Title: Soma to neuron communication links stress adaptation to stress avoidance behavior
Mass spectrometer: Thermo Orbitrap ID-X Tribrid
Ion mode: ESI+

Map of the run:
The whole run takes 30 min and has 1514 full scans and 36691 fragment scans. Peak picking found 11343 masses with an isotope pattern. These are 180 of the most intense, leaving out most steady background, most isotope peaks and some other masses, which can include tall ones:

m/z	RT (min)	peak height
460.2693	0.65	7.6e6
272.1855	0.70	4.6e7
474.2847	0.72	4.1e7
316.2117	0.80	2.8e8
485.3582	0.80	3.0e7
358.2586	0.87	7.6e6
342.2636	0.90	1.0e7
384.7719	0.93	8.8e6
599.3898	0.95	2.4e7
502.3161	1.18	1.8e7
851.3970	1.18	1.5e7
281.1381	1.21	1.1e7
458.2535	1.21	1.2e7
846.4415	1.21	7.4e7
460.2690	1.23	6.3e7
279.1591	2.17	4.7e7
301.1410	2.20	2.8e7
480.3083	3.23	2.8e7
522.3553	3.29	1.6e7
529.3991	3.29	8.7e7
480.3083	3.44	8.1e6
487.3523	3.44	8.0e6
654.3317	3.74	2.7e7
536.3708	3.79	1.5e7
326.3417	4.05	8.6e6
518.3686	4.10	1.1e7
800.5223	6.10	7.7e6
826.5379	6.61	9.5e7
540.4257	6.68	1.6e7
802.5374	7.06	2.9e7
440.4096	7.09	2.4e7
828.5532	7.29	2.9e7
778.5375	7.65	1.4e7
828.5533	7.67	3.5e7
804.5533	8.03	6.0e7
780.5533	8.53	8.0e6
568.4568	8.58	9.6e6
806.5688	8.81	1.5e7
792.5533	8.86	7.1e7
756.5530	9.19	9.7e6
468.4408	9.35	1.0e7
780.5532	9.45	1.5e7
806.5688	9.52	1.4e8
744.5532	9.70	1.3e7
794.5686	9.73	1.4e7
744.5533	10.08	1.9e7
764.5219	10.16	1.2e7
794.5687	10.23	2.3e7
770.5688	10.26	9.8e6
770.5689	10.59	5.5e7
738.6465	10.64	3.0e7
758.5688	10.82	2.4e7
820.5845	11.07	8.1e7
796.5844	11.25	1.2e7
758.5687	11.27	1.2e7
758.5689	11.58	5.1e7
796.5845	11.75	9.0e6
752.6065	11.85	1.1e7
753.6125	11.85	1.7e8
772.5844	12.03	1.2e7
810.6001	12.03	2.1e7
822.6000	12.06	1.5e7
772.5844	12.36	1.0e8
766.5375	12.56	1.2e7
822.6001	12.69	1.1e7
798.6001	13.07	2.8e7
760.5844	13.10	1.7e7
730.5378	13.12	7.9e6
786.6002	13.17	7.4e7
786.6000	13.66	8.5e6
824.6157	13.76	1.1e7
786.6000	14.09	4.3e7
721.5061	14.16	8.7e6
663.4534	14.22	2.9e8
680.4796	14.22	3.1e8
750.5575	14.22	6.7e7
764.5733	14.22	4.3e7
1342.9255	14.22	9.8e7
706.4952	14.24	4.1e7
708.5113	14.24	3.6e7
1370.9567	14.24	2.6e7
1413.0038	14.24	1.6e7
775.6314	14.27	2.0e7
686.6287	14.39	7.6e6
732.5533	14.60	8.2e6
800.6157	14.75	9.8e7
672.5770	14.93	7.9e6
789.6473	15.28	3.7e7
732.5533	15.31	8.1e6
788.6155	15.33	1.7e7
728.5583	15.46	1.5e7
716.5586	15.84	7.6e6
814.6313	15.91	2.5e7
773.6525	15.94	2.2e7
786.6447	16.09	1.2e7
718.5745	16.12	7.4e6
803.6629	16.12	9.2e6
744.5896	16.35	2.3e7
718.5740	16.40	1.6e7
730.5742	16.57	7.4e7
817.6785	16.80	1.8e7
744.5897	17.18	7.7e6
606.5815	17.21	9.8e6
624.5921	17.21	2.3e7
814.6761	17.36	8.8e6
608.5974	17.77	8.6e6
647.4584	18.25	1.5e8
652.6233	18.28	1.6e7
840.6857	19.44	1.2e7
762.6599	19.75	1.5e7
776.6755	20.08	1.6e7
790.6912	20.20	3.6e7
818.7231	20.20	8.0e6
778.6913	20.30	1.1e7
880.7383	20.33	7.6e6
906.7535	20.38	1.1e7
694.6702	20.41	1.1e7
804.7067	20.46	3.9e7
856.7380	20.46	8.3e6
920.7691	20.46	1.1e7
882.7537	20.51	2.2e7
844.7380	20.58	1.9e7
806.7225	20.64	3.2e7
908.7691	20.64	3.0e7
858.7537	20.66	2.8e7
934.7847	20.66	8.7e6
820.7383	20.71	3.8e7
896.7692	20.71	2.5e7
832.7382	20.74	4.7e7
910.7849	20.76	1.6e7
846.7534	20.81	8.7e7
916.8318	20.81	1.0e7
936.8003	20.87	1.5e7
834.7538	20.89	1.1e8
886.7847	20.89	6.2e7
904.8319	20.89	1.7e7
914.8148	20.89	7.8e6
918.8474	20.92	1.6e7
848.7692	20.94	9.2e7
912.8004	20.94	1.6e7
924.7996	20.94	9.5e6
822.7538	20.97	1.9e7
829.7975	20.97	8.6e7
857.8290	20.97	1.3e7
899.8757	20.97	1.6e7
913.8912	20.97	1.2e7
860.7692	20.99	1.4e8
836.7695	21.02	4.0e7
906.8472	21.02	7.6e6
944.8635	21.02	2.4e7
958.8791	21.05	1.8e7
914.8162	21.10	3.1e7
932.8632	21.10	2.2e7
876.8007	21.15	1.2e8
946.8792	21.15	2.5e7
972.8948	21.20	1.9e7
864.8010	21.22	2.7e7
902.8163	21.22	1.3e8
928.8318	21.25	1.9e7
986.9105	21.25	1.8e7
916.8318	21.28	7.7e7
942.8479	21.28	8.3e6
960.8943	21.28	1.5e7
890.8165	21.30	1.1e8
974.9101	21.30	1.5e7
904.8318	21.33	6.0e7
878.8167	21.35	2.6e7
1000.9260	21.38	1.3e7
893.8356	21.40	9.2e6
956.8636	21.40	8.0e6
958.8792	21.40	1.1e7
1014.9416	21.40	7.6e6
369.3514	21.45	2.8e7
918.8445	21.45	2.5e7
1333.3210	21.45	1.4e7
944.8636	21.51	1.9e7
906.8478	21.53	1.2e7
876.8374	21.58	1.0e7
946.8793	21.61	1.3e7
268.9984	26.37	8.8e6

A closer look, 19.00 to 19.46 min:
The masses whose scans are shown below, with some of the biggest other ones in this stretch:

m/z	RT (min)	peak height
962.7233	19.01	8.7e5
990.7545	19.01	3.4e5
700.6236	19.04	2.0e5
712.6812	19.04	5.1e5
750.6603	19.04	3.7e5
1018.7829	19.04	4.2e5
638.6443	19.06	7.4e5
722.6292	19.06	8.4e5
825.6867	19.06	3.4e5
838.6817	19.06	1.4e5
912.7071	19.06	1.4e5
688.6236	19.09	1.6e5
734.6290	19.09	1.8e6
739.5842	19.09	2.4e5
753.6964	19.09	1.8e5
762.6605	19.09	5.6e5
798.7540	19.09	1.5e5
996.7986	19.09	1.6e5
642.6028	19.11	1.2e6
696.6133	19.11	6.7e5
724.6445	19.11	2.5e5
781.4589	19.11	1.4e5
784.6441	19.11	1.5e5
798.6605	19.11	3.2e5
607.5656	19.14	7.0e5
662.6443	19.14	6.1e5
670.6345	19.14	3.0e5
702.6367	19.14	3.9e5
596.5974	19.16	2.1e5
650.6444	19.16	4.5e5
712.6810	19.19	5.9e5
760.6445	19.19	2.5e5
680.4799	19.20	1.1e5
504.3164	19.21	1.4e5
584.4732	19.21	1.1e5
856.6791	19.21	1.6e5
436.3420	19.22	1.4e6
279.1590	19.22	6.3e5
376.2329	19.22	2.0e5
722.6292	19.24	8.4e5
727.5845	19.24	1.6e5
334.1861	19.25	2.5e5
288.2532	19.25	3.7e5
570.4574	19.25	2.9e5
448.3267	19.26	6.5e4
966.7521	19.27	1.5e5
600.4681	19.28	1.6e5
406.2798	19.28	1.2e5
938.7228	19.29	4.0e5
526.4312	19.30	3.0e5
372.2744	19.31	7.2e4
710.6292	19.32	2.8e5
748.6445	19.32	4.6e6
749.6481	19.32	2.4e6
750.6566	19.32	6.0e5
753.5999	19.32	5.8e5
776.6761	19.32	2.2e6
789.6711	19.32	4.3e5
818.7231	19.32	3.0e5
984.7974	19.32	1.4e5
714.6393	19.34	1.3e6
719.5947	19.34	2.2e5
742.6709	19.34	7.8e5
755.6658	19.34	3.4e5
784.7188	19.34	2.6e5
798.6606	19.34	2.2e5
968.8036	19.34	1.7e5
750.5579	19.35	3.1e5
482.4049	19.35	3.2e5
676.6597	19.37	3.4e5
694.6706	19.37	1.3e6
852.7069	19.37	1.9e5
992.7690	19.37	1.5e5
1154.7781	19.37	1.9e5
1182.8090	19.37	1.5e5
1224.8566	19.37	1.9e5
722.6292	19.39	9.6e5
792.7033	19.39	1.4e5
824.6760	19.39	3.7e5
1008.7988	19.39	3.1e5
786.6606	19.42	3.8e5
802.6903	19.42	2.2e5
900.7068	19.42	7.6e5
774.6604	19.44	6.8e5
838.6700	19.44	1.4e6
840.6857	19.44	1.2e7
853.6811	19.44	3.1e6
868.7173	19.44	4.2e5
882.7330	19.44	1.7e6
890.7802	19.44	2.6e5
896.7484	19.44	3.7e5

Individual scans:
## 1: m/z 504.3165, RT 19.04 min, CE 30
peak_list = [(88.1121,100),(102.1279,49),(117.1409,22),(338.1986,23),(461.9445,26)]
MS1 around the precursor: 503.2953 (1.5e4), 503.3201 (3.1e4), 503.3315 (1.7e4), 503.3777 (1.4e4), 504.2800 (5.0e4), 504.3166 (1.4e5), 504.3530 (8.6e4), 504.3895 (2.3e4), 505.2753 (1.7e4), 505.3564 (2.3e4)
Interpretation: Low-mass fragments fit 102.1279 C6H16N+, 88.1121 C5H14N+. No formula scored well. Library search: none. The spectrum may be mixed.

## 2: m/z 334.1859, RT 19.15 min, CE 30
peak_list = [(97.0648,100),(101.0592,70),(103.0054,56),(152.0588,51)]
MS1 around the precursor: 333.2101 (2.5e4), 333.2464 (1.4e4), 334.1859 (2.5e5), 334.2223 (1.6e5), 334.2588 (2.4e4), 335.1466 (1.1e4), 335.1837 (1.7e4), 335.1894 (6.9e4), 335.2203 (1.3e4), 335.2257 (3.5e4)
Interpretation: Ion formula C15H28NO7+; adduct and structure open. A better scan would help confirm this. Estimated probability 0.90.
Peaks: m/z 97.0648 C6H9O+; m/z 101.0592 C5H9O2+

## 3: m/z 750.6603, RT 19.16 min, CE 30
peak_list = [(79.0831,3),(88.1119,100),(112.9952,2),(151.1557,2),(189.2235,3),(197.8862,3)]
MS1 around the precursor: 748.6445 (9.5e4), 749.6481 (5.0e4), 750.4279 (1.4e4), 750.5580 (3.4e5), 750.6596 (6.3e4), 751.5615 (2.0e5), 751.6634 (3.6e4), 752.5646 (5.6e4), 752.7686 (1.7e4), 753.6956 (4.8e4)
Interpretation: Best ion formula, uncertain: C46H88NO6+. Estimated probability 0.55. The spectrum may be mixed.

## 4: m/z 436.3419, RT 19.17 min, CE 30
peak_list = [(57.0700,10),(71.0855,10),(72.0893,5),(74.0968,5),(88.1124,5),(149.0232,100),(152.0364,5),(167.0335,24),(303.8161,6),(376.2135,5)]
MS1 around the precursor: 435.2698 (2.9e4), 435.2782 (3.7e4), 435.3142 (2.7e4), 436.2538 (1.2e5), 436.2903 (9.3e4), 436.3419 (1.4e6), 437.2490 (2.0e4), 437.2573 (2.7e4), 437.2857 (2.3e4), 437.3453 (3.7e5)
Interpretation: C26H46NO4+; most likely C26H42O4 as [M+NH4]+. No structure assigned. Estimated probability 0.95. Class: Benzene and substituted derivatives.
Peaks: m/z 57.0700 C4H9+; m/z 71.0855 C5H11+; m/z 149.0232 C8H5O3+; m/z 167.0335 C8H7O4+

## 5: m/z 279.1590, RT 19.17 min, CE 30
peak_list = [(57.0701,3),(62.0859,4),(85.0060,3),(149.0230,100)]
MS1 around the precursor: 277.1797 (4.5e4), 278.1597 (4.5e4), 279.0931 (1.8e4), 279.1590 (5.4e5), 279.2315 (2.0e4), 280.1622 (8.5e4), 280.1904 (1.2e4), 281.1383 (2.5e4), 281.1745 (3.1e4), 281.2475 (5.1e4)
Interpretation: C16H23O4+; most likely C16H22O4 as [M+H]+. No structure assigned. Estimated probability 0.80. Class: Benzene and substituted derivatives.
Peaks: m/z 149.0230 C8H5O3+

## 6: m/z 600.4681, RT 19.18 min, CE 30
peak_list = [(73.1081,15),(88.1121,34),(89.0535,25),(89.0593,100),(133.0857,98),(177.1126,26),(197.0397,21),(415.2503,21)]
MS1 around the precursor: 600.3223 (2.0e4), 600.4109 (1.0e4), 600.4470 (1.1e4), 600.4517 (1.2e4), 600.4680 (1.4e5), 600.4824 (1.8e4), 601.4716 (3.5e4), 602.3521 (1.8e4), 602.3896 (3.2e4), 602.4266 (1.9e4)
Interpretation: Ion formula C30H66NO10+; adduct and structure open. Estimated probability 1.00. Class: Organooxygen compounds.
Peaks: m/z 89.0593 C4H9O2+; m/z 133.0857 C6H13O3+; m/z 177.1126 C8H17O4+

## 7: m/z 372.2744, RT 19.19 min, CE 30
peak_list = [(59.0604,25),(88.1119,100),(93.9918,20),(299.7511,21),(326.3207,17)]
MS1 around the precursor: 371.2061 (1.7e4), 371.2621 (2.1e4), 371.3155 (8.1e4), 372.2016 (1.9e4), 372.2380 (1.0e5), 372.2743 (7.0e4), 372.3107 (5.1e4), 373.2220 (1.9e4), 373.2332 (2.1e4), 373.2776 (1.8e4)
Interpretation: Best ion formula, uncertain: C20H38NO5+. A better scan would help confirm this. Estimated probability 0.88. The spectrum may be mixed.
Possible structures for C20H34O5 [M+NH4]+ (probability): PGD1, CCCCCC(O)C=CC1C(=O)CC(O)C1CCCCCCC(=O)O 21%; not listed 79%
Peaks: m/z 88.1119 C5H14N+; m/z 93.9918 C4NO2+

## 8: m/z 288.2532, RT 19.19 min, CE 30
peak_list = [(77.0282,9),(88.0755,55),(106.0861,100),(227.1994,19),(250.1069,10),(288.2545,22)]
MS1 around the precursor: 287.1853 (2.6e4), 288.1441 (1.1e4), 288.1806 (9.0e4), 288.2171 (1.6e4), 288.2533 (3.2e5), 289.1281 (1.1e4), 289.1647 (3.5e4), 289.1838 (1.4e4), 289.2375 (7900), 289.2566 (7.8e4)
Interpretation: [M+H]+ of C16H33NO3: Lauryl diethanolamide, CCCCCCCCCCCC(=O)N(CCO)CCO, or an isomer much like it. Estimated probability 0.99. Class: Fatty Acyls.
Possible structures for C16H33NO3 [M+H]+ (probability): Lauryl diethanolamide, CCCCCCCCCCCC(=O)N(CCO)CCO 16%; not listed 84%
Peaks: m/z 88.0755 C4H10NO+; m/z 106.0861 C4H12NO2+; m/z 227.1994 C14H27O2+ (C2H7NO lost); m/z 288.2545 C16H34NO3+ (precursor)

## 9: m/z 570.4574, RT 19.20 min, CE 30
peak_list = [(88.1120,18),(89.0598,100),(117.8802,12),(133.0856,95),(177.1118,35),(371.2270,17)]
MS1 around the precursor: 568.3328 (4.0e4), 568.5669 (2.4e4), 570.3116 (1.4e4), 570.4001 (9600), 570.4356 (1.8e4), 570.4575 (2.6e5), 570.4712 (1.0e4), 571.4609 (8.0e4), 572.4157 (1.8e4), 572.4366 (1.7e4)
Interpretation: C29H64NO9+; most likely C29H60O9 as [M+NH4]+. No structure assigned. Estimated probability 0.94. Class: Organooxygen compounds.
Possible structures for C29H60O9 [M+NH4]+ (probability): CCCCCCCCCCCC(C)OCCOCCOCCOCCOCCOCCOCCOCCO 26%; CCCCCCCCCCCCCOCCOCCOCCOCCOCCOCCOCCOCCO 14%; CCCCCCCCCCC(CC)OCCOCCOCCOCCOCCOCCOCCOCCO (in silico) 4%; CCCCCCC(CCCCCC)OCCOCCOCCOCCOCCOCCOCCOCCO (in silico) 3%; not listed 53%
Peaks: m/z 89.0598 C4H9O2+; m/z 133.0856 C6H13O3+; m/z 177.1118 C8H17O4+; m/z 371.2270 C16H35O9+

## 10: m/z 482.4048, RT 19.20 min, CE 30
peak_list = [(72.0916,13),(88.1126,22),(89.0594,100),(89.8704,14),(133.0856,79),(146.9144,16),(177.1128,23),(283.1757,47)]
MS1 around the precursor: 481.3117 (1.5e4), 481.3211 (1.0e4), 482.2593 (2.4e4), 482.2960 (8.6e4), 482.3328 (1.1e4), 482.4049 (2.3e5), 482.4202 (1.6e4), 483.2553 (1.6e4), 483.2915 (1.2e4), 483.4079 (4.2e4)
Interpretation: Ion formula C25H56NO7+; adduct and structure open. Estimated probability 0.98. Class: Organooxygen compounds.

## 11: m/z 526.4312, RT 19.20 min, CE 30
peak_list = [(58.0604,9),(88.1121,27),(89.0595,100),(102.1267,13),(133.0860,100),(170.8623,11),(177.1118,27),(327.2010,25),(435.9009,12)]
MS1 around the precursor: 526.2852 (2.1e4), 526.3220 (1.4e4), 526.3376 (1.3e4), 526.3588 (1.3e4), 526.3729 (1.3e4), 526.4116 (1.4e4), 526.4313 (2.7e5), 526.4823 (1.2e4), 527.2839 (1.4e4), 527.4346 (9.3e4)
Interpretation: Ion formula C27H60NO8+; adduct and structure open. Estimated probability 0.99. Class: Organooxygen compounds.
Peaks: m/z 327.2010 C14H31O8+

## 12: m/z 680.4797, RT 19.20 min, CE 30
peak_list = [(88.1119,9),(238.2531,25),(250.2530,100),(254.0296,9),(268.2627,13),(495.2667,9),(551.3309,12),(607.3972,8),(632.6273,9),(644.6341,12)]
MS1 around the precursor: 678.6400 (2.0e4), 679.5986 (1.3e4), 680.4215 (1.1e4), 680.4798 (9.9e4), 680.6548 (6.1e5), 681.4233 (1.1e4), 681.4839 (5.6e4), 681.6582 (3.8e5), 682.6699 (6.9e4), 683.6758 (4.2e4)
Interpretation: Ion formula C42H67NO4P+; adduct and structure open. Another ion of the same compound would help confirm this. Estimated probability 0.97.
Peaks: m/z 238.2531 C16H32N+; m/z 250.2530 C17H32N+; m/z 268.2627 C17H34NO+

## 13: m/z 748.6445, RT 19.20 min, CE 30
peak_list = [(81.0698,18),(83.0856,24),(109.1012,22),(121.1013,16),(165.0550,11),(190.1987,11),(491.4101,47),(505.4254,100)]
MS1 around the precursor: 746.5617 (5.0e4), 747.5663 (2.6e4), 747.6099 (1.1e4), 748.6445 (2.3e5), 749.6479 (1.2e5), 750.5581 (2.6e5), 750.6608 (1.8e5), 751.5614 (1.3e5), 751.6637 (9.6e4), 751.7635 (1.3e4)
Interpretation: Level 3: TG 43:3 | C46H82O6 | [M+NH4]+.
Peaks: m/z 81.0698 C6H9+; m/z 83.0856 C6H11+; m/z 109.1012 C8H13+; m/z 121.1013 C9H13+; m/z 165.0550 C9H9O3+; m/z 491.4101 C31H55O4+; m/z 505.4254 C32H57O4+

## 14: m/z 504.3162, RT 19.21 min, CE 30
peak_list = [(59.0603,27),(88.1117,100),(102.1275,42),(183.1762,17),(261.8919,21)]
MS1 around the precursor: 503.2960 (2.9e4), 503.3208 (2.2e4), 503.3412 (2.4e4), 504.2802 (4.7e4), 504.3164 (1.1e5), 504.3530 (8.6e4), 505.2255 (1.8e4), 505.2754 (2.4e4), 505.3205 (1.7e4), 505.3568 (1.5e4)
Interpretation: Low-mass fragments fit 102.1275 C6H16N+, 88.1117 C5H14N+, 59.0603 C2H7N2+. No formula scored well. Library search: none. The spectrum may be mixed.

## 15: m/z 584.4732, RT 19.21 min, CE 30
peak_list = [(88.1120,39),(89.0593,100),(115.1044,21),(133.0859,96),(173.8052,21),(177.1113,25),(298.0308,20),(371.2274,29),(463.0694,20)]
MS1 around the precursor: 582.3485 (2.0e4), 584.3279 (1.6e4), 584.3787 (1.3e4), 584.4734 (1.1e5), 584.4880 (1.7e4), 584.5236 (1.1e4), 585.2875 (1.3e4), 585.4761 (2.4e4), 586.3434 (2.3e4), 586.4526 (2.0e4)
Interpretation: Ion formula C30H66NO9+; adduct and structure open. Estimated probability 0.97. Class: Organooxygen compounds.
Peaks: m/z 89.0593 C4H9O2+; m/z 133.0859 C6H13O3+; m/z 177.1113 C8H17O4+; m/z 371.2274 C16H35O9+

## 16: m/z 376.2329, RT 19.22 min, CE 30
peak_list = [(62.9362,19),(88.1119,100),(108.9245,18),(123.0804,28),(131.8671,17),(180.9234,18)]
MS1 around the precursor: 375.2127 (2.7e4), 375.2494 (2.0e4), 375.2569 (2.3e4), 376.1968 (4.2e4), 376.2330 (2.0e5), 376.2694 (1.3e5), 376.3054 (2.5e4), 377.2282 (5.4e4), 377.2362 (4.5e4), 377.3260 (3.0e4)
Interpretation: Best ion formula, uncertain: C18H34NO7+. A better scan would help confirm this. Estimated probability 0.85.
Peaks: m/z 88.1119 C5H14N+; m/z 123.0804 C8H11O+

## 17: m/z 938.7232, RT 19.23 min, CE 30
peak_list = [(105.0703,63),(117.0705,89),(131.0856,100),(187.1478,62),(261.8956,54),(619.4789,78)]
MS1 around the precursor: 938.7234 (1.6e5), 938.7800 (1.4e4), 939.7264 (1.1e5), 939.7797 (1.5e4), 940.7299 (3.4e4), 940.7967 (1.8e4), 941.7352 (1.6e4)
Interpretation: Best ion formula, uncertain: C61H96NO6+. Estimated probability 0.75.
Peaks: m/z 105.0703 C8H9+; m/z 117.0705 C9H9+; m/z 131.0856 C10H11+; m/z 187.1478 C14H19+; m/z 619.4789 C37H65NO6+•

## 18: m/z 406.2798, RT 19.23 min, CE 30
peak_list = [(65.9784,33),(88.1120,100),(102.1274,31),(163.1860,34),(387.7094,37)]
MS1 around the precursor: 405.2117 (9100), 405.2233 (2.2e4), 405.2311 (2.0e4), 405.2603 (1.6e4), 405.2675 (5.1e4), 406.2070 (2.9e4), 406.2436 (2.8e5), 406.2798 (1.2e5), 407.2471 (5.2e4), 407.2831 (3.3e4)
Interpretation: Best ion formula, uncertain: C20H40NO7+. A better scan would help confirm this. Estimated probability 0.71. The spectrum may be mixed.
Peaks: m/z 88.1120 C5H14N+; m/z 102.1274 C6H16N+

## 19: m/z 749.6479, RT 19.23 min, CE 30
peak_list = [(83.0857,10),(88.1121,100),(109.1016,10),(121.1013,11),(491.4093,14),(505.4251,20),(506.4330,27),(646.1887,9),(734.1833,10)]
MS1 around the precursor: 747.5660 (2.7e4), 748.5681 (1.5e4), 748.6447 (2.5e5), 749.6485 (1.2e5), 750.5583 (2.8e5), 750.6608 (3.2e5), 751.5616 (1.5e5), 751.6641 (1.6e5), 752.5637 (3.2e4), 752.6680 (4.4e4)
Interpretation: Best ion formula, uncertain: C46H86NO6+. Estimated probability 0.88. Class: Glycerolipids. What was isolated is the M+1 isotope of that ion.

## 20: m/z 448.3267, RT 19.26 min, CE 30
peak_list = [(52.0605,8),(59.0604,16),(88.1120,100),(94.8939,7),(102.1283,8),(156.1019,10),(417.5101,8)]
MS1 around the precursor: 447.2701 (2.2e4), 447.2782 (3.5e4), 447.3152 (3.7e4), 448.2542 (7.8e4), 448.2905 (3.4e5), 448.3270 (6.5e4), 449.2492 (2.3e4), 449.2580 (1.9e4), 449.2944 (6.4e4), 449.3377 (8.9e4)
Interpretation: Candidate ion formulas, none certain: C23H46NO7+, score 0.53. If C23H46NO7+: assigned product ions: 156.1019 C8H14NO2+, 102.1283 C6H16N+, 88.1120 C5H14N+. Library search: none. The spectrum may be mixed.

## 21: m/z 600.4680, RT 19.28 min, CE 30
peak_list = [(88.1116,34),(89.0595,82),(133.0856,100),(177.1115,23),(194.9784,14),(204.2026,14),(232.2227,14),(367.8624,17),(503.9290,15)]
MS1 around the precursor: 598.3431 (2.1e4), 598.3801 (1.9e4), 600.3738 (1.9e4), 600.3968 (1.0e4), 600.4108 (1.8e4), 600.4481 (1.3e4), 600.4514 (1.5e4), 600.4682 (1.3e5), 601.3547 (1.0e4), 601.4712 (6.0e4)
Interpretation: Ion formula C30H66NO10+; adduct and structure open. Estimated probability 0.90. Class: Organooxygen compounds.
Peaks: m/z 89.0595 C4H9O2+; m/z 133.0856 C6H13O3+; m/z 177.1115 C8H17O4+

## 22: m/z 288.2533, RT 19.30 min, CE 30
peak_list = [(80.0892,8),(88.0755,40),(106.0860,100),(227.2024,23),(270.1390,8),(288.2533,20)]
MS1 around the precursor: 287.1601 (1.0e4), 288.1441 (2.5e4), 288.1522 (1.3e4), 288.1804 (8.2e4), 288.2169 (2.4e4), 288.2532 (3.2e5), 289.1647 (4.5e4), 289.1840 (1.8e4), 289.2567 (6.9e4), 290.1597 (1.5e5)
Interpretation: [M+H]+ of C16H33NO3: Lauryl diethanolamide, CCCCCCCCCCCC(=O)N(CCO)CCO, or an isomer much like it. Estimated probability 0.99. Class: Fatty Acyls.
Possible structures for C16H33NO3 [M+H]+ (probability): Lauryl diethanolamide, CCCCCCCCCCCC(=O)N(CCO)CCO 16%; not listed 84%
Peaks: m/z 88.0755 C4H10NO+; m/z 106.0860 C4H12NO2+; m/z 288.2533 C16H34NO3+ (precursor)

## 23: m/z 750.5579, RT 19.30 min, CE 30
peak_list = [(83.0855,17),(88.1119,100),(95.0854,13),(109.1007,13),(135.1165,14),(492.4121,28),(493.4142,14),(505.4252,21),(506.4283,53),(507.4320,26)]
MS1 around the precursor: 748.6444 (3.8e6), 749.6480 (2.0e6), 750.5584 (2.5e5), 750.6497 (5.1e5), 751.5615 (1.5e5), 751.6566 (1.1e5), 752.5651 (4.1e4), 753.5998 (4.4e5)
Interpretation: Low-mass fragments fit 135.1165 C10H15+, 109.1007 C8H13+, 95.0854 C7H11+, 88.1119 C5H14N+, 83.0855 C6H11+. No formula scored well. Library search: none. The spectrum may be mixed.

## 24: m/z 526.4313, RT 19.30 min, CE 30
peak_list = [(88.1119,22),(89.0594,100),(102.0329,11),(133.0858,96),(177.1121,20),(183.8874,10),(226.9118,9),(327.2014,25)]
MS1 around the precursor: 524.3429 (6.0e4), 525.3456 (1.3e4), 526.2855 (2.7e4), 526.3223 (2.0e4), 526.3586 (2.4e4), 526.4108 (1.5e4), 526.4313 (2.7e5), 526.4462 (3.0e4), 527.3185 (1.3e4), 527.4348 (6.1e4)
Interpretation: Ion formula C27H60NO8+; adduct and structure open. Estimated probability 0.99. Class: Organooxygen compounds.
Peaks: m/z 327.2014 C14H31O8+

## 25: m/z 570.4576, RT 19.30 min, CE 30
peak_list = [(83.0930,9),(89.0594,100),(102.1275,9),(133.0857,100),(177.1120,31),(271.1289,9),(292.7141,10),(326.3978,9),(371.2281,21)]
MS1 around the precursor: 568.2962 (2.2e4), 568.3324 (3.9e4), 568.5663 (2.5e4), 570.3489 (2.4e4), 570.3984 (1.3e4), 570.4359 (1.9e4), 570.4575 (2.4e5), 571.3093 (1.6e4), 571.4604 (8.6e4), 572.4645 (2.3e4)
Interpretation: C29H64NO9+; most likely C29H60O9 as [M+NH4]+. No structure assigned. Estimated probability 0.94.
Possible structures for C29H60O9 [M+NH4]+ (probability): CCCCCCCCCCCC(C)OCCOCCOCCOCCOCCOCCOCCOCCO 26%; CCCCCCCCCCCCCOCCOCCOCCOCCOCCOCCOCCOCCO 14%; CCCCCCCCCCC(CC)OCCOCCOCCOCCOCCOCCOCCOCCO (in silico) 4%; CCCCCCC(CCCCCC)OCCOCCOCCOCCOCCOCCOCCOCCO (in silico) 3%; not listed 53%
Peaks: m/z 89.0594 C4H9O2+; m/z 133.0857 C6H13O3+; m/z 177.1120 C8H17O4+

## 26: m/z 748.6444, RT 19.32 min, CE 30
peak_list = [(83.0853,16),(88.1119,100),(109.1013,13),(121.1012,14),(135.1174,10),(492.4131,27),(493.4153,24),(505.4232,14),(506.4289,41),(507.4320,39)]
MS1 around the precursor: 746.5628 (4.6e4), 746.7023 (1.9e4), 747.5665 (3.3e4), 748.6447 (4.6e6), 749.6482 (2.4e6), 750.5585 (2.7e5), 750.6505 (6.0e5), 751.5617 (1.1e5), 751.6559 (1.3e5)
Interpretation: Ion formula C46H86NO6+; adduct and structure open. Estimated probability 0.99. Class: Glycerolipids.
Peaks: m/z 83.0853 C6H11+; m/z 109.1013 C8H13+; m/z 121.1012 C9H13+; m/z 135.1174 C10H15+; m/z 505.4232 C32H57O4+

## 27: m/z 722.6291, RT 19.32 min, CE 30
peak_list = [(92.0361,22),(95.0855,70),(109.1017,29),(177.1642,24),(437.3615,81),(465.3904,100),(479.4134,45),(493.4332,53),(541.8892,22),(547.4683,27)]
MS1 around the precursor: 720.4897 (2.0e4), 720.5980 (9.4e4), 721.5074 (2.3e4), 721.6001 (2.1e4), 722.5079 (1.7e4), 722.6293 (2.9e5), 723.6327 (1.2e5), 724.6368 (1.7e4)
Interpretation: triacylglycerol; TG 41:2; C44H80O6; [M+NH4]+.
Peaks: m/z 95.0855 C7H11+; m/z 109.1017 C8H13+; m/z 177.1642 C13H21+; m/z 437.3615 C27H49O4+

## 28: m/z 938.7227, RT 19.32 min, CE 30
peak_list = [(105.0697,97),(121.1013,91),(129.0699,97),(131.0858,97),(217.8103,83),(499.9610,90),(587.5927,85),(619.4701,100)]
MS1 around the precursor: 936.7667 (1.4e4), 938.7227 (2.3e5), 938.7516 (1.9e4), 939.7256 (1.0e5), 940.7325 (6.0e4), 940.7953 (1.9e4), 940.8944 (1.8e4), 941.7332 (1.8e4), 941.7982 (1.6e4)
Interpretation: Best ion formula, uncertain: C61H96NO6+.
Peaks: m/z 105.0697 C8H9+; m/z 121.1013 C9H13+; m/z 129.0699 C10H9+; m/z 131.0858 C10H11+; m/z 619.4701 C41H63O4+

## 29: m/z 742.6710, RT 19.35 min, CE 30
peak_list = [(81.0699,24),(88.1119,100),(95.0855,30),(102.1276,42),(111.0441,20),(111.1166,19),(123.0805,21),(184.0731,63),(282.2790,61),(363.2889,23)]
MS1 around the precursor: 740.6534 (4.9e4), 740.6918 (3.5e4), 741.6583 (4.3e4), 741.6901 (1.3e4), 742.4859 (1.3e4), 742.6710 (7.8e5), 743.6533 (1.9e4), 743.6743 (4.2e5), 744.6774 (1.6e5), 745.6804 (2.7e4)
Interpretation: Low-mass fragments fit 123.0805 C8H11O+, 111.1166 C8H15+, 111.0441 C6H7O2+, 102.1276 C6H16N+, 95.0855 C7H11+, 88.1119 C5H14N+, 81.0699 C6H9+. No formula scored well. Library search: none.

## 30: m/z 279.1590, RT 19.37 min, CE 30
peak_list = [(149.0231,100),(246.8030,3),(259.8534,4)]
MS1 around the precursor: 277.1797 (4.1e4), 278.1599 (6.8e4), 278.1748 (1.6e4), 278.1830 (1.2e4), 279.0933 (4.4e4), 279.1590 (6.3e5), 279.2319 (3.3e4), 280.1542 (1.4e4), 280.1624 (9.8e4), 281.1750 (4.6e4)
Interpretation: Ion formula C16H23O4+; adduct and structure open. Estimated probability 0.98. Class: Benzene and substituted derivatives.
Possible structures for C16H22O4 [M+H]+ (probability): Dibutyl phthalate, CCCCOC(=O)c1ccccc1C(=O)OCCCC 26%; Octyl hydrogen phthalate, CCCCCCCCOC(=O)c1ccccc1C(=O)O 5%; Diisobutyl phthalate, CC(C)COC(=O)c1ccccc1C(=O)OCC(C)C 5%; not listed 64%
Peaks: m/z 149.0231 C8H5O3+

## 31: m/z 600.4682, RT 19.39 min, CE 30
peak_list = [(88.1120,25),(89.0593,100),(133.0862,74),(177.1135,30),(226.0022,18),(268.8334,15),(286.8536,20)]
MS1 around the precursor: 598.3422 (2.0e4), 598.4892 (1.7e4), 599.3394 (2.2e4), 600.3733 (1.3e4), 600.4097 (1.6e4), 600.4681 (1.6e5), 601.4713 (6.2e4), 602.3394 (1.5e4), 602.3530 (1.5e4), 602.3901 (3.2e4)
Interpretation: Ion formula C30H66NO10+; adduct and structure open. Estimated probability 0.99. Class: Organooxygen compounds.
Peaks: m/z 89.0593 C4H9O2+; m/z 133.0862 C6H13O3+

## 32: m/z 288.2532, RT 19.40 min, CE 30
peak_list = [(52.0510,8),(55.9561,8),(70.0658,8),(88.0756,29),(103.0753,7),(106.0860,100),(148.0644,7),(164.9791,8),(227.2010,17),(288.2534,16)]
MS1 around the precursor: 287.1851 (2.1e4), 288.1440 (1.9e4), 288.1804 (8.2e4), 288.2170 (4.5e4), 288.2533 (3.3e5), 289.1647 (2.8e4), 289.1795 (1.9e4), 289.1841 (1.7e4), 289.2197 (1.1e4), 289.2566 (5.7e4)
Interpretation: [M+H]+ of C16H33NO3: Lauryl diethanolamide, CCCCCCCCCCCC(=O)N(CCO)CCO, or an isomer much like it. Estimated probability 0.96. Class: Fatty Acyls.
Possible structures for C16H33NO3 [M+H]+ (probability): Lauryl diethanolamide, CCCCCCCCCCCC(=O)N(CCO)CCO 15%; not listed 85%
Peaks: m/z 70.0658 C4H8N+; m/z 88.0756 C4H10NO+; m/z 103.0753 C5H11O2+; m/z 106.0860 C4H12NO2+; m/z 227.2010 C14H27O2+ (C2H7NO lost); m/z 288.2534 C16H34NO3+ (precursor)

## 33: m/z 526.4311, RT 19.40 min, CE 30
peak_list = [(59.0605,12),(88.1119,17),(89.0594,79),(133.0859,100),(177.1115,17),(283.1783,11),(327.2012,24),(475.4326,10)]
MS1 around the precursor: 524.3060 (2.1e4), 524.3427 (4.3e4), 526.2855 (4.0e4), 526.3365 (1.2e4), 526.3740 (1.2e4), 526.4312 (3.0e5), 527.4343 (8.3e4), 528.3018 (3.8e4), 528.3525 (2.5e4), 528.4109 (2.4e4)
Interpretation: C27H60NO8+; most likely C27H56O8 as [M+NH4]+. No structure assigned. Estimated probability 0.97. Class: Organooxygen compounds.
Possible structures for C27H56O8 [M+NH4]+ (probability): CCCCCCCCCCCCCOCCOCCOCCOCCOCCOCCOCCO 19%; CCCCCCCCCCCC(C)OCCOCCOCCOCCOCCOCCOCCO (in silico) 10%; not listed 71%
Peaks: m/z 327.2012 C14H31O8+

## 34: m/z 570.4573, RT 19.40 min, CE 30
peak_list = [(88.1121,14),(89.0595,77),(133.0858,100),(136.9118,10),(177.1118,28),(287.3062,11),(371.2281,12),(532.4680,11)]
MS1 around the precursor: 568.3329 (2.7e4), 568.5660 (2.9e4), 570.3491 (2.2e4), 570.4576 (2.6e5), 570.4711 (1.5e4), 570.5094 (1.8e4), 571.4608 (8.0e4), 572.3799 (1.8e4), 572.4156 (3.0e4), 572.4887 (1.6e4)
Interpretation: C29H64NO9+; most likely C29H60O9 as [M+NH4]+. No structure assigned. Estimated probability 0.93.
Possible structures for C29H60O9 [M+NH4]+ (probability): CCCCCCCCCCCC(C)OCCOCCOCCOCCOCCOCCOCCOCCO 26%; CCCCCCCCCCCCCOCCOCCOCCOCCOCCOCCOCCOCCO 14%; CCCCCCCCCCC(CC)OCCOCCOCCOCCOCCOCCOCCOCCO (in silico) 4%; CCCCCCC(CCCCCC)OCCOCCOCCOCCOCCOCCOCCOCCO (in silico) 3%; not listed 53%
Peaks: m/z 89.0595 C4H9O2+; m/z 133.0858 C6H13O3+; m/z 177.1118 C8H17O4+

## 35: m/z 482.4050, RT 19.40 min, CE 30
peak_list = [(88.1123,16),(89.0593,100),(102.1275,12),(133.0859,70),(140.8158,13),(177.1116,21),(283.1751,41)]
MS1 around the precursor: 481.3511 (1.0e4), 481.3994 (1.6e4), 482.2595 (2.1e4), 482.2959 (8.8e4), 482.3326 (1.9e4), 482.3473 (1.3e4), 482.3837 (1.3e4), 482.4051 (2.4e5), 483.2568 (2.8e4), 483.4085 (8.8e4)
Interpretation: C25H56NO7+; most likely C25H52O7 as [M+NH4]+. No structure assigned. Estimated probability 0.93.
Possible structures for C25H52O7 [M+NH4]+ (probability): CCCCCCCCCCCCCOCCOCCOCCOCCOCCOCCO 28%; CCCCCCCCCCCC(C)OCCOCCOCCOCCOCCOCCO (in silico) 6%; not listed 66%
Peaks: m/z 283.1751 C12H27O7+

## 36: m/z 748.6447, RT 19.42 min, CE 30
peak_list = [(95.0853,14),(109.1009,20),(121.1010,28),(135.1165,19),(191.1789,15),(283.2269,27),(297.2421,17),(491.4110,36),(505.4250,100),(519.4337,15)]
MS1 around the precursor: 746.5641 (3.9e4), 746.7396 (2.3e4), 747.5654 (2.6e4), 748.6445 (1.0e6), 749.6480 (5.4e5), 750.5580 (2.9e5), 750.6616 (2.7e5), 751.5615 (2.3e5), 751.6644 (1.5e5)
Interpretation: Level 3: TG 43:3 | C46H82O6 | [M+NH4]+.
Peaks: m/z 95.0853 C7H11+; m/z 109.1009 C8H13+; m/z 121.1010 C9H13+; m/z 135.1165 C10H15+; m/z 191.1789 C14H23+; m/z 283.2269 C17H31O3+; m/z 297.2421 C18H33O3+; m/z 505.4250 C32H57O4+

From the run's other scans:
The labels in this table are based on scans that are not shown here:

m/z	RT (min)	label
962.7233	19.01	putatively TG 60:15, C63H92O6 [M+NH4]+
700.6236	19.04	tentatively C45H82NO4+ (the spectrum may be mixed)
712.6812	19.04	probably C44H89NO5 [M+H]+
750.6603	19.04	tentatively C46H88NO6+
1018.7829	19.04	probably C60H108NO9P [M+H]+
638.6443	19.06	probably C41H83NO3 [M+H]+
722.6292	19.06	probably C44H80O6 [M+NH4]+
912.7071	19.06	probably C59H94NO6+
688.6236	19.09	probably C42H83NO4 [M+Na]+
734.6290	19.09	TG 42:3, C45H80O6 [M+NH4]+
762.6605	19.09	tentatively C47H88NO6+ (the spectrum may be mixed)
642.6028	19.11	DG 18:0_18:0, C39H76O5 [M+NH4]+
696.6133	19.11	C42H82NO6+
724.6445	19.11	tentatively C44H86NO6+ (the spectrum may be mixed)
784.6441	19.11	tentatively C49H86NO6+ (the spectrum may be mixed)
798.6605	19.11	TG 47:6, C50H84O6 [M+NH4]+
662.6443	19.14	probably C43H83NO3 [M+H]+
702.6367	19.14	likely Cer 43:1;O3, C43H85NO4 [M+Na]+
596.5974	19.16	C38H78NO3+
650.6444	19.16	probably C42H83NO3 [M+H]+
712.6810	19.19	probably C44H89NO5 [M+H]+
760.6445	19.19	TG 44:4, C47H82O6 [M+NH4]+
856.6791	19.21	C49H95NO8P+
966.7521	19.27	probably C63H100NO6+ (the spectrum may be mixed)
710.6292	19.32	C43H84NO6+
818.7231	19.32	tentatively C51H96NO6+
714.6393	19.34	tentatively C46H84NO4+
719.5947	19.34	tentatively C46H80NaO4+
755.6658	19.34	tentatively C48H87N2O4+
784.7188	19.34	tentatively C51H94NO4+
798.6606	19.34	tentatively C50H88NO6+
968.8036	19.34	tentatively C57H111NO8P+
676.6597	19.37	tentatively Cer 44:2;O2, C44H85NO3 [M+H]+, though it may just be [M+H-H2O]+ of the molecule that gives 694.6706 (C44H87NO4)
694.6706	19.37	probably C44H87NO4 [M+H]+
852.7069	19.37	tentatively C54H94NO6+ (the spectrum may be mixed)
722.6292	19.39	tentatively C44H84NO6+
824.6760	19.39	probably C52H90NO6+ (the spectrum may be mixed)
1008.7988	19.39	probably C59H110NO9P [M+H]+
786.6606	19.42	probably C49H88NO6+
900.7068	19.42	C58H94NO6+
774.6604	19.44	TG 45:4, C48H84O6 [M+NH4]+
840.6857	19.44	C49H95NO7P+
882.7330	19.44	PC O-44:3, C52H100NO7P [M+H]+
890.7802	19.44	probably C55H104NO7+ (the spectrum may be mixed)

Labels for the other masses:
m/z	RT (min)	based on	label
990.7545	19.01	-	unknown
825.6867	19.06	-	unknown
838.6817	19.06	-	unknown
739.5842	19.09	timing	probably [M+Na]+ of the molecule that gives 734.6290 (TG 42:3)
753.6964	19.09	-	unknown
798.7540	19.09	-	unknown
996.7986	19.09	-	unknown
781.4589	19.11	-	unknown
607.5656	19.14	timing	probably [M+H-H2O]+ of the molecule that gives 642.6028 (DG 18:0_18:0)
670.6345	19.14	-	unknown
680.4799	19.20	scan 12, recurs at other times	probably C42H67NO4P+ (perhaps background, or a peak's tail)
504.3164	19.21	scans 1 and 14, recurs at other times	unknown (perhaps background, or a peak's tail)
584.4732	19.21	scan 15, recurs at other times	C30H66NO9+ (perhaps background, or a peak's tail)
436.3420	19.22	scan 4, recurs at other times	probably C26H42O4 [M+NH4]+ (perhaps background, or a peak's tail)
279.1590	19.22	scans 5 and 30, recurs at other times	probably C16H22O4 [M+H]+ (perhaps background, or a peak's tail)
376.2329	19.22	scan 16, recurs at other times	tentatively C18H34NO7+ (perhaps background, or a peak's tail)
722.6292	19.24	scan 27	TG 41:2, C44H80O6 [M+NH4]+
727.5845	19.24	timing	probably [M+Na]+ of the molecule that gives 722.6292 (TG 41:2)
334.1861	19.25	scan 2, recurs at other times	probably C15H28NO7+ (perhaps background, or a peak's tail)
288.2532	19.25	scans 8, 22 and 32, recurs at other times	Lauryl diethanolamide or an isomer, C16H33NO3 [M+H]+, usually a lab contaminant (perhaps background, or a peak's tail)
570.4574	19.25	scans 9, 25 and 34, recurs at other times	probably C29H60O9 [M+NH4]+ (perhaps background, or a peak's tail)
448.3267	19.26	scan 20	unknown
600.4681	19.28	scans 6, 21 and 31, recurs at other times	C30H66NO10+ (perhaps background, or a peak's tail)
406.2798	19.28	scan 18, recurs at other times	tentatively C20H40NO7+ (the spectrum may be mixed) (perhaps background, or a peak's tail)
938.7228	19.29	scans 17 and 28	tentatively C61H96NO6+
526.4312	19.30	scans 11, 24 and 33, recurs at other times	probably C27H56O8 [M+NH4]+ (perhaps background, or a peak's tail)
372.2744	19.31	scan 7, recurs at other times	tentatively C20H38NO5+ (the spectrum may be mixed) (perhaps background, or a peak's tail)
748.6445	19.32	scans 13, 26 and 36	TG 43:3, C46H82O6 [M+NH4]+
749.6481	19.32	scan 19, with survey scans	probably an isotope peak of 748.6445
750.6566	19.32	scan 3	tentatively C46H88NO6+ (the spectrum may be mixed)
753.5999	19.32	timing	probably [M+Na]+ of the molecule that gives 748.6445 (TG 43:3)
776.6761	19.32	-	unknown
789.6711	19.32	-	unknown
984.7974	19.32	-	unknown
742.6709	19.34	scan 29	unknown
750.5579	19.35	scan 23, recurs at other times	unknown (perhaps background, or a peak's tail)
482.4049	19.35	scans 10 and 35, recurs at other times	probably C25H52O7 [M+NH4]+ (perhaps background, or a peak's tail)
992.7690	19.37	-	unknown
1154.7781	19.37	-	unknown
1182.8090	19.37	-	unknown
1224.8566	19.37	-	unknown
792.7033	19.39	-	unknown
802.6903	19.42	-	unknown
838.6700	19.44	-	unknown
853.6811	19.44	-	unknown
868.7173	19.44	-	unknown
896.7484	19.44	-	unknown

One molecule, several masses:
- At 19.09 min, 2 masses probably come from one molecule, TG 42:3 (C45H80O6): 734.6290 [M+NH4]+ and 739.5842 [M+Na]+.
- At 19.11 min, 2 masses probably come from one molecule, DG 18:0_18:0 (C39H76O5): 642.6028 [M+NH4]+ and 607.5656 [M+H-H2O]+.
- At 19.24 min, 2 masses probably come from one molecule, TG 41:2 (C44H80O6): 722.6292 [M+NH4]+ and 727.5845 [M+Na]+.
- At 19.32 min, 2 masses probably come from one molecule, TG 43:3 (C46H82O6): 748.6445 [M+NH4]+ and 753.5999 [M+Na]+.